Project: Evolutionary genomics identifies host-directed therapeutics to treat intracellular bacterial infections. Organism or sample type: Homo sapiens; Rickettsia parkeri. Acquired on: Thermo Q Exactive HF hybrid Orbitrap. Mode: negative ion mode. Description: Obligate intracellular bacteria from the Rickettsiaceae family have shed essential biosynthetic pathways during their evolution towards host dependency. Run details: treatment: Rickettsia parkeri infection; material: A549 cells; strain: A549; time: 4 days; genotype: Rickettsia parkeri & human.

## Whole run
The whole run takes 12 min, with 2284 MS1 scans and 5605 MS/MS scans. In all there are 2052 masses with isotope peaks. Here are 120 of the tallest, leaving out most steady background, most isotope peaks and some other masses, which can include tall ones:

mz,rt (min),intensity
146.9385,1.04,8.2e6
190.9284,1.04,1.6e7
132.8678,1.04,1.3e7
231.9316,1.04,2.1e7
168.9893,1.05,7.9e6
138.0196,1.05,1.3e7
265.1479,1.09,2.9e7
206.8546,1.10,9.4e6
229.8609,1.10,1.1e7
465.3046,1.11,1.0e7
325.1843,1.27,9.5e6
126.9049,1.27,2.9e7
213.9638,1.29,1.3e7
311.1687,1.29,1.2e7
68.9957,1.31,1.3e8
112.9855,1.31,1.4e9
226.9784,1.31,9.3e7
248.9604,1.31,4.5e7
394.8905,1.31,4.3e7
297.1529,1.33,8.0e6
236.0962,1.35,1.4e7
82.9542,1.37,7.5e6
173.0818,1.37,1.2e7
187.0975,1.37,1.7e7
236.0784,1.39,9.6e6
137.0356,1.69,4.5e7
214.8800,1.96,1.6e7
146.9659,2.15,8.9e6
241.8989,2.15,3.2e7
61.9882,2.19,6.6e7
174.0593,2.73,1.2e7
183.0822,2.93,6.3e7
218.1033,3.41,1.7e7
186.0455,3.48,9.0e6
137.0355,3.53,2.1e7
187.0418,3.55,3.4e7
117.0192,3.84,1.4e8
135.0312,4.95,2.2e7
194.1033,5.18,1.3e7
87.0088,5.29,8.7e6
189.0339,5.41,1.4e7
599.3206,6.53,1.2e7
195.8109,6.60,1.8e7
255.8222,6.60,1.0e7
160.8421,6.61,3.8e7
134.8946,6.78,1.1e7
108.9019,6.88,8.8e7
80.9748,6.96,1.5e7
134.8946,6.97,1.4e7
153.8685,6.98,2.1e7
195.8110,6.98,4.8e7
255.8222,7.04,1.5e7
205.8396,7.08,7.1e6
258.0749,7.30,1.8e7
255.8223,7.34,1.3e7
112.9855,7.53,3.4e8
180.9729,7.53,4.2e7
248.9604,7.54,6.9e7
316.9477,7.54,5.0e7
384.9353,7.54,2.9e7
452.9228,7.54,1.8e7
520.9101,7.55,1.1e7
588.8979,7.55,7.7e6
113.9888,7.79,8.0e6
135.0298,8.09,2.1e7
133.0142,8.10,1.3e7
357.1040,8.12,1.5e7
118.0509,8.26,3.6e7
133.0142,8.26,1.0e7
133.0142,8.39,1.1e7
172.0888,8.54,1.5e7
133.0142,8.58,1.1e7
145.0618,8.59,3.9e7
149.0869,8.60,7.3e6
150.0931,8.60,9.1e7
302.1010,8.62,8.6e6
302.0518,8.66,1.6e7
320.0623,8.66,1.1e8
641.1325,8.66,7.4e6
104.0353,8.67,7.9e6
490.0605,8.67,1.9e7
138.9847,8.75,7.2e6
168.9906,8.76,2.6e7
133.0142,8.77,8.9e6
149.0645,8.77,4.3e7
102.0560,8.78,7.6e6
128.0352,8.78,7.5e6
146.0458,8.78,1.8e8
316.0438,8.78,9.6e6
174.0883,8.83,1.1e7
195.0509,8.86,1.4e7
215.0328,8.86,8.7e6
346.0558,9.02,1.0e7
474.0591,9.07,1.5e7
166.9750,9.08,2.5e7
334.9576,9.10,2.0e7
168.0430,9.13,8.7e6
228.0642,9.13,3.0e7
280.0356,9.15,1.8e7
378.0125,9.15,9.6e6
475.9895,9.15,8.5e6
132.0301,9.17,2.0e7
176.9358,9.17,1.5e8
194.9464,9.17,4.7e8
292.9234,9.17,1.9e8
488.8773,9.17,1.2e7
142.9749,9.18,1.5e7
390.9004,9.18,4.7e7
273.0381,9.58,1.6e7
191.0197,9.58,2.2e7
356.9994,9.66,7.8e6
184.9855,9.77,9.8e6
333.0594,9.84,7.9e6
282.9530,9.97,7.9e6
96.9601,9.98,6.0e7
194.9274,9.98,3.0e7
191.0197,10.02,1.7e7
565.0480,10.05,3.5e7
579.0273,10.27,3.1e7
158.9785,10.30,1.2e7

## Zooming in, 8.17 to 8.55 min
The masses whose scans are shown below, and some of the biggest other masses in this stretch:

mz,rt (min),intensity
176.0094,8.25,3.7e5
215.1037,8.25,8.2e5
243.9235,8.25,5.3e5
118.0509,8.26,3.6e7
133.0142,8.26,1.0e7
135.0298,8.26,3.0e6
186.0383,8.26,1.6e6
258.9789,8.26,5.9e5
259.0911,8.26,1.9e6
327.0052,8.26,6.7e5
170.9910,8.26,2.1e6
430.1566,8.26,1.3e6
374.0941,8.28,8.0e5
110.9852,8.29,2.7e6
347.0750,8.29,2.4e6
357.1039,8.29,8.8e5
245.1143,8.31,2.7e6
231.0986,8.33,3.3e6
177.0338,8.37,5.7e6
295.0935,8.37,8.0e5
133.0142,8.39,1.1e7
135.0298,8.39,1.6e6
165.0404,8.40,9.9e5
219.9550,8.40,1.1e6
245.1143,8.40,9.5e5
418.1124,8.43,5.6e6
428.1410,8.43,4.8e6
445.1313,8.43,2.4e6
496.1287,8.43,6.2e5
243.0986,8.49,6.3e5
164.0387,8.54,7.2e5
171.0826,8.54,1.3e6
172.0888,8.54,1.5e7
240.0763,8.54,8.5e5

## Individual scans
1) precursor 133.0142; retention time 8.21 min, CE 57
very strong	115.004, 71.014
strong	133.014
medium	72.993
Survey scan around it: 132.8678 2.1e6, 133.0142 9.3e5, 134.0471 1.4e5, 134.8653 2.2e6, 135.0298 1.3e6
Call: Ion formula C4H5O5-; adduct and structure open. Class: Hydroxy acids and derivatives.
Annotated peaks: 71.014 C3H3O2- (CH2O3 lost); 72.993 C2HO3- (C2H4O2 lost); 115.004 C4H3O4- (H2O lost); 133.014 precursor

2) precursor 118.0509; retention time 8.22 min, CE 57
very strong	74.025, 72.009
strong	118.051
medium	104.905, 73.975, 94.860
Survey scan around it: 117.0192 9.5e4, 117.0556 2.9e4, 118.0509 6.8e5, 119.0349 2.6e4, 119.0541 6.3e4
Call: Likely formula C4H9NO3 ([M-H]-, ion C4H8NO3-).
Chance of each structure for C4H9NO3 [M-H]-: threonine, CC(O)C(N)C(=O)O, p=0.38; 2,3-dihydroxybutanamide, CC(O)C(O)C(N)=O, p=0.27; O-methylserine, COCC(N)C(=O)O, p=0.16; not listed, p=0.19
Annotated peaks: 72.009 C2H2NO2- (C2H6O lost); 74.025 C2H4NO2- (C2H4O lost); 118.051 precursor

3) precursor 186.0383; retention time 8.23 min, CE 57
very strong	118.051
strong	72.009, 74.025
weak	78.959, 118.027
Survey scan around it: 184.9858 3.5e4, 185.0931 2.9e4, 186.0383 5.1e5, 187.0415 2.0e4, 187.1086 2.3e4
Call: Elutes with scan 2, and together they fit one molecule, C4H9NO3, as [M-H]- there and [M-H+HCOONa]- here. So this ion is probably C5H9NNaO5-.
Annotated peaks: 72.009 C2H2NO2- (C3H7NaO3 lost); 74.025 C2H4NO2- (C3H5NaO3 lost); 118.051 C4H8NO3- (CHNaO2 lost)

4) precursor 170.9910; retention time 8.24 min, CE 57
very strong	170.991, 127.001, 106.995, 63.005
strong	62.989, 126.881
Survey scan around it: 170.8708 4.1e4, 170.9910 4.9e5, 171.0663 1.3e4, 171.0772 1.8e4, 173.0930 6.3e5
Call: Likely formula C4H3F3O4 ([M-H]-, ion C4H2F3O4-). Class: Carboxylic acids and derivatives.
Chance of each structure for C4H3F3O4 [M-H]-: 2-(trifluoromethyl)propanedioic acid, O=C(O)C(C(=O)O)C(F)(F)F, p=0.24; 2,2,3-trifluorobutanedioic acid, O=C(O)C(F)C(F)(F)C(=O)O, p=0.23; not listed, p=0.53
Annotated peaks: 62.989 CFO2- (C3H2F2O2 lost); 63.005 C2HF2- (C2HFO4 lost); 106.995 C3HF2O2- (CHFO2 lost); 127.001 C3H2F3O2- (CO2 lost); 170.991 precursor

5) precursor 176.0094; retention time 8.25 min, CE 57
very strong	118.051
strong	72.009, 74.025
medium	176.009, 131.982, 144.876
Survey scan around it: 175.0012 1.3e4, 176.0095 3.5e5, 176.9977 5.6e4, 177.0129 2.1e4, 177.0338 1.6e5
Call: Unknown.

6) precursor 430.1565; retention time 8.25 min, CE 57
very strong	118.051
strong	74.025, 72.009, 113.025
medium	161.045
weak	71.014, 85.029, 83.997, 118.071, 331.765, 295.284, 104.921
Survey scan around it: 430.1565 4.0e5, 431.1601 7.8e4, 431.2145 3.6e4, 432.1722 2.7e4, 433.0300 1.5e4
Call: Best ion formula, uncertain: C15H28NO13-.
Annotated peaks: 72.009 C2H2NO2-; 74.025 C2H4NO2-; 113.025 C5H5O3-; 118.051 C4H8NO3-; 161.045 C6H9O5-

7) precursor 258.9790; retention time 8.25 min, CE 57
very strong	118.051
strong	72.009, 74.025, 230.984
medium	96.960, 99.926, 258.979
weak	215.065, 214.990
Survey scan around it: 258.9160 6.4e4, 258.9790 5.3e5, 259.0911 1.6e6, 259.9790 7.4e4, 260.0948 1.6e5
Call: No confident match or formula. The spectrum may be mixed.

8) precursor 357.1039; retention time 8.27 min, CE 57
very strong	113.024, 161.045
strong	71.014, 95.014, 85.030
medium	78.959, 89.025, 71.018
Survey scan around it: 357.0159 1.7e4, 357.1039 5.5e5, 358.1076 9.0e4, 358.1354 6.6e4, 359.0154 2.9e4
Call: Ion formula C12H21O12-; adduct and structure open.
Annotated peaks: 71.014 C3H3O2-; 85.030 C4H5O2-; 89.025 C3H5O3-; 95.014 C5H3O2-; 113.024 C5H5O3-; 161.045 C6H9O5- (C6H12O7 lost)

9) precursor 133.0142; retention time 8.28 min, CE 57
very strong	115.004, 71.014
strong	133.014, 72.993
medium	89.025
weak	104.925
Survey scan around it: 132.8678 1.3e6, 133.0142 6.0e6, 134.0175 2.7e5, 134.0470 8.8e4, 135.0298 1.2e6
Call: Ion formula C4H5O5-; adduct and structure open. Class: Hydroxy acids and derivatives.
Annotated peaks: 71.014 C3H3O2- (CH2O3 lost); 72.993 C2HO3- (C2H4O2 lost); 89.025 C3H5O3- (CO2 lost); 115.004 C4H3O4- (H2O lost); 133.014 precursor

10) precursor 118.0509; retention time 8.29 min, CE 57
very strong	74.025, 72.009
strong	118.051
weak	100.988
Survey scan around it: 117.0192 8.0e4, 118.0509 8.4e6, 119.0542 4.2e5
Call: Likely formula C4H9NO3 ([M-H]-, ion C4H8NO3-). Class: Carboxylic acids and derivatives.
Chance of each structure for C4H9NO3 [M-H]-: threonine, CC(O)C(N)C(=O)O, p=0.38; 2,3-dihydroxybutanamide, CC(O)C(O)C(N)=O, p=0.30; O-methylserine, COCC(N)C(=O)O, p=0.13; not listed, p=0.19
Annotated peaks: 72.009 C2H2NO2- (C2H6O lost); 74.025 C2H4NO2- (C2H4O lost); 118.051 precursor

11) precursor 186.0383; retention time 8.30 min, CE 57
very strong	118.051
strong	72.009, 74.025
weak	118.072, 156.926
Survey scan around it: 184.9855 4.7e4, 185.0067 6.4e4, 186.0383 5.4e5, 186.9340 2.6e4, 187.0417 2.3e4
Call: Elutes with scan 2, and together they fit one molecule, C4H9NO3, as [M-H]- there and [M-H+HCOONa]- here. That would make the ion C5H9NNaO5-.
Annotated peaks: 72.009 C2H2NO2- (C3H7NaO3 lost); 74.025 C2H4NO2- (C3H5NaO3 lost); 118.051 C4H8NO3- (CHNaO2 lost)

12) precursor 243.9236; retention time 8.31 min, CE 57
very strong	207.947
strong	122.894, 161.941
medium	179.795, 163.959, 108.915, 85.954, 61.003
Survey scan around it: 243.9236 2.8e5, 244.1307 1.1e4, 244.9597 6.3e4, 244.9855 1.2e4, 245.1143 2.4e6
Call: Reads as inorganic or metal-containing ion.

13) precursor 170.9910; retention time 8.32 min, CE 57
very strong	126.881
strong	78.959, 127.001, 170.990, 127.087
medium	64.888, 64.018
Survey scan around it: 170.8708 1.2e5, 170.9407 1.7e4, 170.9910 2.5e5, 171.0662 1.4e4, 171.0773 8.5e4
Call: Ion formula C4H2F3O4-; adduct and structure open. A better scan would help confirm this. Some main peaks are unassigned, so the spectrum may be mixed.

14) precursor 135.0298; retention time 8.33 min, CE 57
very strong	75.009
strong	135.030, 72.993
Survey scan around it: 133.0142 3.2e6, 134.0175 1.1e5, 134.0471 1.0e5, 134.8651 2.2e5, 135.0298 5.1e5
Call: Ion formula C4H7O5-; adduct and structure open.
Annotated peaks: 72.993 C2HO3- (C2H6O2 lost); 75.009 C2H3O3- (C2H4O2 lost); 135.030 precursor

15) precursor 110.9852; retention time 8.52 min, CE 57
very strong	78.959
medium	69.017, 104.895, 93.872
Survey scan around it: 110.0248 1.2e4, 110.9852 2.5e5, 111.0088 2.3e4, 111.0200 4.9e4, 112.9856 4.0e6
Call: Likely formula CH5O4P ([M-H]-, ion CH4O4P-).
Chance of each structure for CH5O4P [M-H]-: Methyl dihydrogen phosphate, COP(=O)(O)O, p=0.47; (Hydroxymethyl)phosphonic acid, O=P(O)(O)CO, p=0.19; not listed, p=0.34
Annotated peaks: 78.959 O3P- (CH4O lost)

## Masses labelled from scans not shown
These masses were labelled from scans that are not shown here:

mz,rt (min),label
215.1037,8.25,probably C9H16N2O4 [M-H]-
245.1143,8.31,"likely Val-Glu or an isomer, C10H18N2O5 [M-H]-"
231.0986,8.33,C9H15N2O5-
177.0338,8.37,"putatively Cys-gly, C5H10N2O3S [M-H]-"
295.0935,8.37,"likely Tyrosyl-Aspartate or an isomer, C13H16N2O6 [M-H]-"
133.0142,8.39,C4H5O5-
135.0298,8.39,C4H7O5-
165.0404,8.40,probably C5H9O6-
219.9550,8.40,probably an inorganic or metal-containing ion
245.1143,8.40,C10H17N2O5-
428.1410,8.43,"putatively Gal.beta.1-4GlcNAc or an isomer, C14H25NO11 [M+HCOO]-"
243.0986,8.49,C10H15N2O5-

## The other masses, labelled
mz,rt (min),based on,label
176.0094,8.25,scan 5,unknown
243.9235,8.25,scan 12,probably an inorganic or metal-containing ion
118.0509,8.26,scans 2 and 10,probably C4H9NO3 [M-H]-
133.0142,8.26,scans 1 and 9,C4H5O5-
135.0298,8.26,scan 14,C4H7O5-
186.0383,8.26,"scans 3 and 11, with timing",probably [M-H+HCOONa]- of the molecule that gives 118.0509 (C4H9NO3)
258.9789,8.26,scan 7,unknown
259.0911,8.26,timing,probably [2M+Na-2H]- of the molecule that gives 118.0509 (C4H9NO3)
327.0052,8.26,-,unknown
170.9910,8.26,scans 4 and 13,probably C4H3F3O4 [M-H]-
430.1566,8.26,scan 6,tentatively C15H28NO13-
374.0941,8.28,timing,probably [M+NO3]- of the molecule that gives 357.1039 (C11H20O10)
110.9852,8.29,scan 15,probably CH5O4P [M-H]-
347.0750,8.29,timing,probably [M+Cl]- of the molecule that gives 357.1039 (C11H20O10)
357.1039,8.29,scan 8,"C12H21O12-, which with 347.0750 and 374.0941 fits [M+HCOO]- of C11H20O10"
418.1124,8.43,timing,probably [M+Cl]- of the molecule that gives 428.1410 (putatively Gal.beta.1-4GlcNAc or an isomer)
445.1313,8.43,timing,probably [M+NO3]- of the molecule that gives 428.1410 (putatively Gal.beta.1-4GlcNAc or an isomer)
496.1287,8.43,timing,probably [M+HCOO+HCOONa]- of the molecule that gives 428.1410 (putatively Gal.beta.1-4GlcNAc or an isomer)
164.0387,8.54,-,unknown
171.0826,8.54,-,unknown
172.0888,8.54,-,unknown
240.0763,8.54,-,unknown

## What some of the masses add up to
- At 8.26 min, 3 masses probably come from one molecule, C4H9NO3: 118.0509 [M-H]-, 186.0383 [M-H+HCOONa]- and 259.0911 [2M+Na-2H]-.
- At 8.29 min, 3 masses probably come from one molecule, C11H20O10: 357.1039 [M+HCOO]-, 347.0750 [M+Cl]- and 374.0941 [M+NO3]-.
- At 8.43 min, 4 masses probably come from one molecule, putatively Gal.beta.1-4GlcNAc or an isomer (C14H25NO11): 428.1410 [M+HCOO]-, 418.1124 [M+Cl]-, 445.1313 [M+NO3]- and 496.1287 [M+HCOO+HCOONa]-.